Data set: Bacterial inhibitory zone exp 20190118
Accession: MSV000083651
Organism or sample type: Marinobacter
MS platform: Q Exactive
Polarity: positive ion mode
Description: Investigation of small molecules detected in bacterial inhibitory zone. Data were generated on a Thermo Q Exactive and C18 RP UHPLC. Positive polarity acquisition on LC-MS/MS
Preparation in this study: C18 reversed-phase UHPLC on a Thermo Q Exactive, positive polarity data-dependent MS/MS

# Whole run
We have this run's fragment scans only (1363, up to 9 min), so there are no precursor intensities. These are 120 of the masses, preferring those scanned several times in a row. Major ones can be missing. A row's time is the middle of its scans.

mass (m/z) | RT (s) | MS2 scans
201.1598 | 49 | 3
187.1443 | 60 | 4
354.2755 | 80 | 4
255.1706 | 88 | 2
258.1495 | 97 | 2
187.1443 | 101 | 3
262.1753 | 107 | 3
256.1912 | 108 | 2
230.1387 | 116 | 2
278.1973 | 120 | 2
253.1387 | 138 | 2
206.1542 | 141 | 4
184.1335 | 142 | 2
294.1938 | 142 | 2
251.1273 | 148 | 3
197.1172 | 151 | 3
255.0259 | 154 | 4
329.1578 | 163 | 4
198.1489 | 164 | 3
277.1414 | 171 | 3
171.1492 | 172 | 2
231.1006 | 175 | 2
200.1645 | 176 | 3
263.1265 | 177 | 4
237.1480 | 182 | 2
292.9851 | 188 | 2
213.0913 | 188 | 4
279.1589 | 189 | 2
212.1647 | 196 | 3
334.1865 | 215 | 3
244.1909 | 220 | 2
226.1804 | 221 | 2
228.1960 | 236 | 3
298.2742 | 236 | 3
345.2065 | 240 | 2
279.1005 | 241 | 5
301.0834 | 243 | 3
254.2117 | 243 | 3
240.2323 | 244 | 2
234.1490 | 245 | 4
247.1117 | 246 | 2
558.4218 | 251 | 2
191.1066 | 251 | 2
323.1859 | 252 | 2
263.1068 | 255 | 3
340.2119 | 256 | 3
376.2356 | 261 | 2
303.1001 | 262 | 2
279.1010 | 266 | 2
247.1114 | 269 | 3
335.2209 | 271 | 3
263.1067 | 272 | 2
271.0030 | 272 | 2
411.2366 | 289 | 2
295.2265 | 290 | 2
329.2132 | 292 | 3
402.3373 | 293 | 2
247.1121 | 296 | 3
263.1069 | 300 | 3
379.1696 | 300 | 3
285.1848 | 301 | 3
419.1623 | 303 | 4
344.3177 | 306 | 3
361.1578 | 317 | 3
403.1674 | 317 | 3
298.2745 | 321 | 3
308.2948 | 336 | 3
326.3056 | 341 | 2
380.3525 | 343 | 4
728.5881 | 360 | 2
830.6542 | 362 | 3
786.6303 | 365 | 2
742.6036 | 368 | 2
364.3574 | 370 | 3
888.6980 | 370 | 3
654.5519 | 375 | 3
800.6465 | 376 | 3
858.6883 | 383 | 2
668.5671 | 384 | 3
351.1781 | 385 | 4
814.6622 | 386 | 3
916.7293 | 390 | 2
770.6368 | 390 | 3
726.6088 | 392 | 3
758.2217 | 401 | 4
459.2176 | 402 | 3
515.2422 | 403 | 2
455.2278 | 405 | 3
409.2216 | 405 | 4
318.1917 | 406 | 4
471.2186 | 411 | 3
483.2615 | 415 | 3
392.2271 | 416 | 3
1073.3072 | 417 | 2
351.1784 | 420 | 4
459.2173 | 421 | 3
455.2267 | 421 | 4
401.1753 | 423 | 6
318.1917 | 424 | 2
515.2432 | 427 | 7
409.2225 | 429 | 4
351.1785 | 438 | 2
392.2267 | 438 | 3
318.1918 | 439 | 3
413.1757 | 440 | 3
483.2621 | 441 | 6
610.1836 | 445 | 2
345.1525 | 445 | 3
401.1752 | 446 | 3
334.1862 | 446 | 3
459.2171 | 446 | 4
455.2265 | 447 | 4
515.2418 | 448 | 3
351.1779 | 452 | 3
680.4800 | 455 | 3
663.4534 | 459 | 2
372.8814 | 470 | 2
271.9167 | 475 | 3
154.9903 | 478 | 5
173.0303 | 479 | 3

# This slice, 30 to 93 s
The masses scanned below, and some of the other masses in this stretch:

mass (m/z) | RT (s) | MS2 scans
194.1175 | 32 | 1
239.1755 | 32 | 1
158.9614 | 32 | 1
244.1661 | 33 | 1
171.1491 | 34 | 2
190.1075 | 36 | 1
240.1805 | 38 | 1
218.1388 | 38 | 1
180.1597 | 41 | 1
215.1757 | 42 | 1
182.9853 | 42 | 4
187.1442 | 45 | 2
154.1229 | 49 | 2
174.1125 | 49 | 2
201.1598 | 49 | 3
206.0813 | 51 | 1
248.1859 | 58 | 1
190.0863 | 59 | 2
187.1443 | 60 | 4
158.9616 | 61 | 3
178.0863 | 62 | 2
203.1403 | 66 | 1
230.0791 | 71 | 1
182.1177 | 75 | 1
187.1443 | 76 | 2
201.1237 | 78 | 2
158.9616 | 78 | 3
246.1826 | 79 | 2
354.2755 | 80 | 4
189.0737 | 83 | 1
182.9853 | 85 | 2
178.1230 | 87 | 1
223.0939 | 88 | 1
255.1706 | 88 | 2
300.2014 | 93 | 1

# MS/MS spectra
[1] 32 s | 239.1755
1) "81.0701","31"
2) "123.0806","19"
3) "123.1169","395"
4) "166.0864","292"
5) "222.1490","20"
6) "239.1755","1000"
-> Tentatively 1-(2,2,6,6-tetramethylpiperidin-4-yl)pyrrolidine-2,5-dione, CC1(C)CC(N2C(=O)CCC2=O)CC(C)(C)N1 (C13H22N2O2, [M+H]+).
Peak formulas, by exact mass:
  81.0701: C6H9+ loss of C7H14N2O2
  123.0806: C8H11O+ loss of C5H12N2O
  123.1169: C9H15+ loss of C4H8N2O2
  166.0864: C9H12NO2+ loss of C4H11N
  222.1490: C13H20NO2+ loss of NH3
  239.1755: C13H23N2O2+ precursor
Chance of each structure for C13H22N2O2 [M+H]+:
  0.54 1-(2,2,6,6-tetramethylpiperidin-4-yl)pyrrolidine-2,5-dione, CC1(C)CC(N2C(=O)CCC2=O)CC(C)(C)N1
  0.46 none of these

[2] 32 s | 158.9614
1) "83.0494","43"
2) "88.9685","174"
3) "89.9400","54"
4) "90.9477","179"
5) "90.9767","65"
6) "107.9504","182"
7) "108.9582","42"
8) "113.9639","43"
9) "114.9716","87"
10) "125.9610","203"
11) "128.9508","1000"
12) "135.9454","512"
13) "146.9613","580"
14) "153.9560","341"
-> Likely salt cluster ion.

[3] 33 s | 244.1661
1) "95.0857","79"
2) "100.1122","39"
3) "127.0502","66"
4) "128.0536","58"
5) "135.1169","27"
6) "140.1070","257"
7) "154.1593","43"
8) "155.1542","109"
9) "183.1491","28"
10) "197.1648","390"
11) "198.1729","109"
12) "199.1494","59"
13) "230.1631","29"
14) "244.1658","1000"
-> Low-mass fragments fit 155.1542 C9H19N2+, 154.1593 C10H20N+, 135.1169 C10H15+, 127.0502 C5H7N2O2+, 100.1122 C6H14N+, 95.0857 C7H11+. Ranked ion formulas (unconfirmed): C11H22N3O3+ 0.14.

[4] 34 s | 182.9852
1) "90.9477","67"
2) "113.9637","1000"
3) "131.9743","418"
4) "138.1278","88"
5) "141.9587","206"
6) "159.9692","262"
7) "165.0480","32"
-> Likely inorganic or metal-containing ion.

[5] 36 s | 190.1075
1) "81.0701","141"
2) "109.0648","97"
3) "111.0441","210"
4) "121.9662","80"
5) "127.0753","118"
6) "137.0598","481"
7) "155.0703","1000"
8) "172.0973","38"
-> The ion is C8H16NO4+.
Peak formulas, by exact mass:
  81.0701: C6H9+ loss of C2H7NO4
  109.0648: C7H9O+
  111.0441: C6H7O2+
  127.0753: C7H11O2+ loss of CH5NO2
  137.0598: C8H9O2+ loss of 2 H2O + NH3
  155.0703: C8H11O3+ loss of H2O + NH3

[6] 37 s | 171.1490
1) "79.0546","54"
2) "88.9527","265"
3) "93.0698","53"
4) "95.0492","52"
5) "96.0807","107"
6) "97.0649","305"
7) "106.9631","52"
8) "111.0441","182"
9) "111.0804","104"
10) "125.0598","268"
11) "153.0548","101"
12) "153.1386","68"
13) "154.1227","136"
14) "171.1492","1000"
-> Ion C9H19N2O+, likely [M+H]+ of C9H18N2O; structure open.
Peak formulas, by exact mass:
  79.0546: C6H7+
  93.0698: C7H9+
  96.0807: C6H10N+ loss of C3H9NO
  97.0649: C6H9O+ loss of C3H10N2
  111.0804: C7H11O+ loss of C2H8N2
  153.1386: C9H17N2+ loss of H2O
  154.1227: C9H16NO+ loss of NH3
  171.1492: C9H19N2O+ precursor

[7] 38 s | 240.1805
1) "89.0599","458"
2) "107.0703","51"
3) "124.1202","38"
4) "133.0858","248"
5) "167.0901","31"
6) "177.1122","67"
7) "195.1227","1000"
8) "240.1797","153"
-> [M+NH4]+ of C10H22O5, probably 3,6,9,12-Tetraoxatetradecan-1-ol, CCOCCOCCOCCOCCO. Class: Organooxygen compounds.
Peak formulas, by exact mass:
  89.0599: C4H9O2+
  107.0703: C4H11O3+ loss of C6H15NO2
  177.1122: C8H17O4+
  195.1227: C8H19O5+ loss of C2H7N
  240.1797: C10H26NO5+ precursor
Chance of each structure for C10H22O5 [M+NH4]+:
  0.72 3,6,9,12-Tetraoxatetradecan-1-ol, CCOCCOCCOCCOCCO
  0.28 none of these

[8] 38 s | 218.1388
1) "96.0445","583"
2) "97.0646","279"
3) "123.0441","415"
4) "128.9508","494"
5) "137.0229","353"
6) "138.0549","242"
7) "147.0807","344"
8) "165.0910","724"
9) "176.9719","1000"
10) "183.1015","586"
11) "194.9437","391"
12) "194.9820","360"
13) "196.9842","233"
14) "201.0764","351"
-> Ion formula probably C10H20NO4+.

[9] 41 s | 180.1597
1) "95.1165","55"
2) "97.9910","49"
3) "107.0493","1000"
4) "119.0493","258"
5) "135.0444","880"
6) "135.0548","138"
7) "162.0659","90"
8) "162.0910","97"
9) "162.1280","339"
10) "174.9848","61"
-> Not annotated.

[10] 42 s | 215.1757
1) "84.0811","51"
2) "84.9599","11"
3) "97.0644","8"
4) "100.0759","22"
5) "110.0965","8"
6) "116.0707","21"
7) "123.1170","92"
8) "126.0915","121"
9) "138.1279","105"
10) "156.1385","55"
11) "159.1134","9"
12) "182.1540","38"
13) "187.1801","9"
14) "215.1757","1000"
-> Tentatively N-(1-hydroxy-2,2,6,6-tetramethylpiperidin-4-yl)acetamide, CC(=O)NC1CC(C)(C)N(O)C(C)(C)C1 (C11H22N2O2, [M+H]+).
Peak formulas, by exact mass:
  84.0811: C5H10N+ loss of C6H13NO2
  97.0644: C6H9O+ loss of C5H14N2O
  100.0759: C5H10NO+ loss of C6H13NO
  110.0965: C7H12N+ loss of C4H11NO2
  116.0707: C5H10NO2+ loss of C6H13N
  123.1170: C9H15+ loss of C2H8N2O2
  126.0915: C7H12NO+ loss of C4H11NO
  138.1279: C9H16N+ loss of C2H7NO2
  156.1385: C9H18NO+ loss of C2H5NO
  159.1134: C7H15N2O2+ loss of C4H8
  187.1801: C10H23N2O+ loss of CO
  215.1757: C11H23N2O2+ precursor
Chance of each structure for C11H22N2O2 [M+H]+:
  0.63 N-(1-hydroxy-2,2,6,6-tetramethylpiperidin-4-yl)acetamide, CC(=O)NC1CC(C)(C)N(O)C(C)(C)C1
  0.03 N-(1-hydroxy-2,2,6,6-tetramethylpiperidin-3-yl)acetamide, CC(=O)NC1CCC(C)(C)N(O)C1(C)C
  0.03 N-(1-hydroxy-2,2,5,6-tetramethylpiperidin-4-yl)acetamide, CC(=O)NC1CC(C)(C)N(O)C(C)C1C
  0.31 none of these

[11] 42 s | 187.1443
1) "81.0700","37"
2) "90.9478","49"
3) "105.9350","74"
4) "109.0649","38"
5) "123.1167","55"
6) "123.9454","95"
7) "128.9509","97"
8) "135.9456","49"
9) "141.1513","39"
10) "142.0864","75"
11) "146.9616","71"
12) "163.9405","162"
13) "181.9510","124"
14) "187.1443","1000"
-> Likely inorganic or metal-containing ion.

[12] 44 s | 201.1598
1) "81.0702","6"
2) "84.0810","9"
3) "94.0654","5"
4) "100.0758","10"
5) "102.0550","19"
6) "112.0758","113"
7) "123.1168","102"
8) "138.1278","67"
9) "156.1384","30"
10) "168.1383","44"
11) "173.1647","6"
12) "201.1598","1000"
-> The ion is C10H21N2O2+.
Peak formulas, by exact mass:
  81.0702: C6H9+ loss of C4H12N2O2
  84.0810: C5H10N+ loss of C5H11NO2
  94.0654: C6H8N+
  100.0758: C5H10NO+ loss of C5H11NO
  102.0550: C4H8NO2+ loss of C6H13N
  112.0758: C6H10NO+ loss of C4H11NO
  123.1168: C9H15+ loss of CH6N2O2
  138.1278: C9H16N+ loss of CH5NO2
  156.1384: C9H18NO+ loss of CH3NO
  173.1647: C9H21N2O+ loss of CO
  201.1598: C10H21N2O2+ precursor

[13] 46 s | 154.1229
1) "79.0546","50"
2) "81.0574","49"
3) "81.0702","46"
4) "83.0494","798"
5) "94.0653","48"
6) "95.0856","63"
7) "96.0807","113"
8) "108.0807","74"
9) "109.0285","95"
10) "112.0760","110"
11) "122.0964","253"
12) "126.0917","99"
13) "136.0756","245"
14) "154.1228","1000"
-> Ion C9H16NO+, likely [M+H]+ of C9H15NO; structure open.
Peak formulas, by exact mass:
  79.0546: C6H7+ loss of C3H9NO
  81.0702: C6H9+ loss of C3H7NO
  83.0494: C5H7O+ loss of C4H9N
  94.0653: C6H8N+ loss of C3H8O
  95.0856: C7H11+ loss of C2H5NO
  96.0807: C6H10N+ loss of C3H6O
  108.0807: C7H10N+ loss of C2H6O
  112.0760: C6H10NO+ loss of C3H6
  122.0964: C8H12N+ loss of CH4O
  126.0917: C7H12NO+ loss of C2H4
  154.1228: C9H16NO+ precursor

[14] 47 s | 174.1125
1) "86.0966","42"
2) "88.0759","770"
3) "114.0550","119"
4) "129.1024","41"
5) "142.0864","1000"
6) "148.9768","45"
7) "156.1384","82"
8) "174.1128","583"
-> Ion C8H16NO3+, likely [M+H]+ of C8H15NO3; structure open.
Peak formulas, by exact mass:
  86.0966: C5H12N+ loss of C3H4O3
  88.0759: C4H10NO+ loss of C4H6O2
  114.0550: C5H8NO2+ loss of C3H8O
  142.0864: C7H12NO2+ loss of CH4O
  174.1128: C8H16NO3+ precursor
Chance of each structure for C8H15NO3 [M+H]+:
  0.45 3-methoxy-1-morpholin-4-ylpropan-1-one, COCCC(=O)N1CCOCC1
  0.55 none of these

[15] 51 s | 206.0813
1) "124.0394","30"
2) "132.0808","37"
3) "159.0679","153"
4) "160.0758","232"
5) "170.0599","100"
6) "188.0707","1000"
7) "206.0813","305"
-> Ion C11H12NO3+, likely [M+H]+ of C11H11NO3; structure open.
Peak formulas, by exact mass:
  159.0679: C10H9NO+•
  160.0758: C10H10NO+ loss of CH2O2
  170.0599: C11H8NO+ loss of 2 H2O
  188.0707: C11H10NO2+ loss of H2O
  206.0813: C11H12NO3+ precursor

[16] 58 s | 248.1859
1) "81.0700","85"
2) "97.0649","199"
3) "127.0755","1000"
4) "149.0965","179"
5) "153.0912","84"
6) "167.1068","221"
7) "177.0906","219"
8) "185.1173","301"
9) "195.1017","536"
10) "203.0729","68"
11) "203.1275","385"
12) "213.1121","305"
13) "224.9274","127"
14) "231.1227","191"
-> Ion C12H26NO4+, likely [M+NH4]+ of C12H22O4; structure open.
Peak formulas, by exact mass:
  81.0700: C6H9+
  97.0649: C6H9O+
  127.0755: C7H11O2+
  149.0965: C10H13O+
  153.0912: C9H13O2+
  167.1068: C10H15O2+
  185.1173: C10H17O3+
  203.1275: C10H19O4+ loss of C2H7N

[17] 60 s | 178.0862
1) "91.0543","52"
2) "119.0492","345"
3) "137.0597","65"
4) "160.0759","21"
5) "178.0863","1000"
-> The ion is C10H12NO2+.
Peak formulas, by exact mass:
  91.0543: C7H7+ loss of C3H5NO2
  119.0492: C8H7O+ loss of C2H5NO
  137.0597: C8H9O2+ loss of C2H3N
  160.0759: C10H10NO+ loss of H2O
  178.0863: C10H12NO2+ precursor

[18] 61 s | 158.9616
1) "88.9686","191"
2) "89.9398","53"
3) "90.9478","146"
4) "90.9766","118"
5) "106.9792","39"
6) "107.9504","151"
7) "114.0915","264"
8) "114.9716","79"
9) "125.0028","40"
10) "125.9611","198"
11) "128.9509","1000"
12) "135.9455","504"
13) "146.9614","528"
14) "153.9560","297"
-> Likely salt cluster ion.

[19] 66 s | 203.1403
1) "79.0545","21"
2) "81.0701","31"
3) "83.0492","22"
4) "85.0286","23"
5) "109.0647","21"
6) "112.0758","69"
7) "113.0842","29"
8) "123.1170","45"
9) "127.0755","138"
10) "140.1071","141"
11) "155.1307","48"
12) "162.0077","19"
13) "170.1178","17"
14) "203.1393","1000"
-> Ion formula probably C9H19N2O3+.
Peak formulas, by exact mass:
  79.0545: C6H7+
  81.0701: C6H9+ loss of C3H10N2O3
  83.0492: C5H7O+ loss of C4H12N2O2
  85.0286: C4H5O2+ loss of C5H14N2O
  109.0647: C7H9O+
  112.0758: C6H10NO+ loss of C3H9NO2
  127.0755: C7H11O2+ loss of C2H8N2O
  140.1071: C8H14NO+ loss of CH5NO2
  203.1393: C9H19N2O3+ precursor

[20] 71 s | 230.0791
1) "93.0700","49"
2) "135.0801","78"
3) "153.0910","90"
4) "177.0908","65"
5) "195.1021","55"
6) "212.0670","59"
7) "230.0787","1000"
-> Ion C11H13NNaO3+, likely [M+Na]+ of C11H13NO3; structure open.
Peak formulas, by exact mass:
  93.0700: C7H9+ loss of C4H4NNaO3
  135.0801: C9H11O+ loss of C2H2NNaO2
  153.0910: C9H13O2+ loss of C2NNaO
  177.0908: C11H13O2+ loss of NNaO
  230.0787: C11H13NNaO3+ precursor
Chance of each structure for C11H13NO3 [M+Na]+:
  0.13 N-acetylphenylalanine, CC(=O)NC(Cc1ccccc1)C(=O)O
  0.87 none of these

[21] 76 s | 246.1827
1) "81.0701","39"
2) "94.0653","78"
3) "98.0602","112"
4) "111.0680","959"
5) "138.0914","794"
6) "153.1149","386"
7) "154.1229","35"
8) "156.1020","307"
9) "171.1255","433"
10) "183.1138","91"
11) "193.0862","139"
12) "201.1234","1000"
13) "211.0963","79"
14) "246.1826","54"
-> Low-mass fragments fit 98.0602 C5H8NO+, 94.0653 C6H8N+.

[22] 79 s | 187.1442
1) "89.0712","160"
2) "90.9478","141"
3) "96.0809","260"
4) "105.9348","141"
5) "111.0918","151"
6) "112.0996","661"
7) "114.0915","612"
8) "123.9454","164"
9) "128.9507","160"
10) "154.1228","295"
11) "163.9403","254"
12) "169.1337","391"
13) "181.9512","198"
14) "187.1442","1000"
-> Ion C9H19N2O2+, likely [M+H]+ of C9H18N2O2; structure open.
Peak formulas, by exact mass:
  89.0712: C3H9N2O+ loss of C6H10O
  96.0809: C6H10N+ loss of C3H9NO2
  111.0918: C6H11N2+ loss of C3H8O2
  114.0915: C6H12NO+ loss of C3H7NO
  169.1337: C9H17N2O+ loss of H2O
  187.1442: C9H19N2O2+ precursor

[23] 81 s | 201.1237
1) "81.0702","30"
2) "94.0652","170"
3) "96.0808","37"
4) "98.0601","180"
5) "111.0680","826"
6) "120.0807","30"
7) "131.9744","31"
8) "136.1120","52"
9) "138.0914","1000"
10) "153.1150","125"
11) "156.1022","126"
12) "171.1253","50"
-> Ion formula probably C9H17N2O3+.
Peak formulas, by exact mass:
  94.0652: C6H8N+ loss of C3H9NO3
  98.0601: C5H8NO+ loss of C4H9NO2
  138.0914: C8H12NO+ loss of CH5NO2
  156.1022: C8H14NO2+ loss of CH3NO

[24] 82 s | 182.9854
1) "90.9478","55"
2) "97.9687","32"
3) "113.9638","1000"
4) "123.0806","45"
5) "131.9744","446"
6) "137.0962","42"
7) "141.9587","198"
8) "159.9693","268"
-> Likely inorganic or metal-containing ion. A better scan would help confirm this.

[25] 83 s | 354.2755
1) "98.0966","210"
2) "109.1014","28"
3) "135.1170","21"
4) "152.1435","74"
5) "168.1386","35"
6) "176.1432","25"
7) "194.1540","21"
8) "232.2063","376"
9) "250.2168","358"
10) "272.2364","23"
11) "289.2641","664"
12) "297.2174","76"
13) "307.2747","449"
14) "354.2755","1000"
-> Ion C19H36N3O3+, likely [M+H]+ of C19H35N3O3; structure open.

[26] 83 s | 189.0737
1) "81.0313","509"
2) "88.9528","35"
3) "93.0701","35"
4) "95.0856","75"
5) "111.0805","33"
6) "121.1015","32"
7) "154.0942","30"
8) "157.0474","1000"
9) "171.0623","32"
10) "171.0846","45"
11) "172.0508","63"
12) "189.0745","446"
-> Ion formula probably C6H14NaO5+.
Peak formulas, by exact mass:
  81.0313: C3H6NaO+ loss of C3H8O4
  157.0474: C5H10NaO4+ loss of CH4O
  189.0745: C6H14NaO5+ precursor

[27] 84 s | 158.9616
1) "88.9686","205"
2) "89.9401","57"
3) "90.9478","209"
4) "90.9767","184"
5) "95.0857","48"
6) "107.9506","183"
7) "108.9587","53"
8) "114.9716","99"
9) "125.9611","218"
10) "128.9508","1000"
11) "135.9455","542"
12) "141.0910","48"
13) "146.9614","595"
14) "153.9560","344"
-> Likely salt cluster ion.

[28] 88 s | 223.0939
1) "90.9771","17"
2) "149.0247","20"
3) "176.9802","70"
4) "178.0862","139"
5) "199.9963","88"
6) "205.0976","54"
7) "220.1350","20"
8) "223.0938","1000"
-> Ion formula probably C10H16NaO4+. This ion alone may not settle the call.

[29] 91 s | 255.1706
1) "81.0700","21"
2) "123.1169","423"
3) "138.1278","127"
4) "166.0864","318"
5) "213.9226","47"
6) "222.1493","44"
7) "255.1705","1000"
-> Ion C13H23N2O3+, likely [M+H]+ of C13H22N2O3; structure open. Class: Piperidines.
Peak formulas, by exact mass:
  81.0700: C6H9+ loss of C7H14N2O3
  123.1169: C9H15+ loss of C4H8N2O3
  138.1278: C9H16N+ loss of C4H7NO3
  166.0864: C9H12NO2+ loss of C4H11NO
  255.1705: C13H23N2O3+ precursor
Chance of each structure for C13H22N2O3 [M+H]+:
  0.50 CC1(C)CC(N2C(=O)CCC2=O)CC(C)(C)N1O
  0.04 CC1(C)CC(NC(=O)C=CC=O)CC(C)(C)N1O
  0.46 none of these

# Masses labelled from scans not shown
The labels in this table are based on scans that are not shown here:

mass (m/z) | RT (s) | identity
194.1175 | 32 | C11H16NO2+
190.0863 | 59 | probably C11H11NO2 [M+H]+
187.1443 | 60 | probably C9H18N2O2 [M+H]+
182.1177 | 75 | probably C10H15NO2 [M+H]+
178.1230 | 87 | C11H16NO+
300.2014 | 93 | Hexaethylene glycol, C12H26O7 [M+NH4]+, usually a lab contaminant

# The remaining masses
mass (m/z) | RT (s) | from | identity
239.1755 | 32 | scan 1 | tentatively 1-(2,2,6,6-tetramethylpiperidin-4-yl)pyrrolidine-2,5-dione, C13H22N2O2 [M+H]+, usually a lab contaminant
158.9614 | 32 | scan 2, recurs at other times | probably a salt cluster ion (perhaps background, or a peak's tail)
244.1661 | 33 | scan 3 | unknown
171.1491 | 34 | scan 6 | probably C9H18N2O [M+H]+
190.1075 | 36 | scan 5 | C8H16NO4+
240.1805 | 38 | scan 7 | likely 3,6,9,12-Tetraoxatetradecan-1-ol, C10H22O5 [M+NH4]+, usually a lab contaminant
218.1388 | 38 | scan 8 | tentatively C10H20NO4+
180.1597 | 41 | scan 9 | unknown
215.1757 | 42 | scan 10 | tentatively N-(1-hydroxy-2,2,6,6-tetramethylpiperidin-4-yl)acetamide, C11H22N2O2 [M+H]+, usually a lab contaminant
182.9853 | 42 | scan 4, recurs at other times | probably an inorganic or metal-containing ion (perhaps background, or a peak's tail)
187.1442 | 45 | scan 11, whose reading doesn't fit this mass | unknown
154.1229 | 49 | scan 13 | probably C9H15NO [M+H]+
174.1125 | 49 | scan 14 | probably C8H15NO3 [M+H]+
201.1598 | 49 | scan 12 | C10H21N2O2+
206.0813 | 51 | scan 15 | probably C11H11NO3 [M+H]+
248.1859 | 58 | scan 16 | probably C12H22O4 [M+NH4]+
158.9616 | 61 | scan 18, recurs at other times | probably a salt cluster ion (perhaps background, or a peak's tail)
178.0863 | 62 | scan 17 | C10H12NO2+
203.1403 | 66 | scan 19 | tentatively C9H19N2O3+
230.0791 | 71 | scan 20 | probably C11H13NO3 [M+Na]+
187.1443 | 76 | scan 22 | probably C9H18N2O2 [M+H]+
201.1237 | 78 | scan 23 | tentatively C9H17N2O3+
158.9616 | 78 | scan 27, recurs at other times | probably a salt cluster ion (perhaps background, or a peak's tail)
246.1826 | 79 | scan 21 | unknown
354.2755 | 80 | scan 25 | probably C19H35N3O3 [M+H]+
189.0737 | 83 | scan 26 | tentatively C6H14NaO5+
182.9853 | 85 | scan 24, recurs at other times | probably an inorganic or metal-containing ion (perhaps background, or a peak's tail)
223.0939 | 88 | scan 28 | tentatively C10H16NaO4+
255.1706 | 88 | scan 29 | probably C13H22N2O3 [M+H]+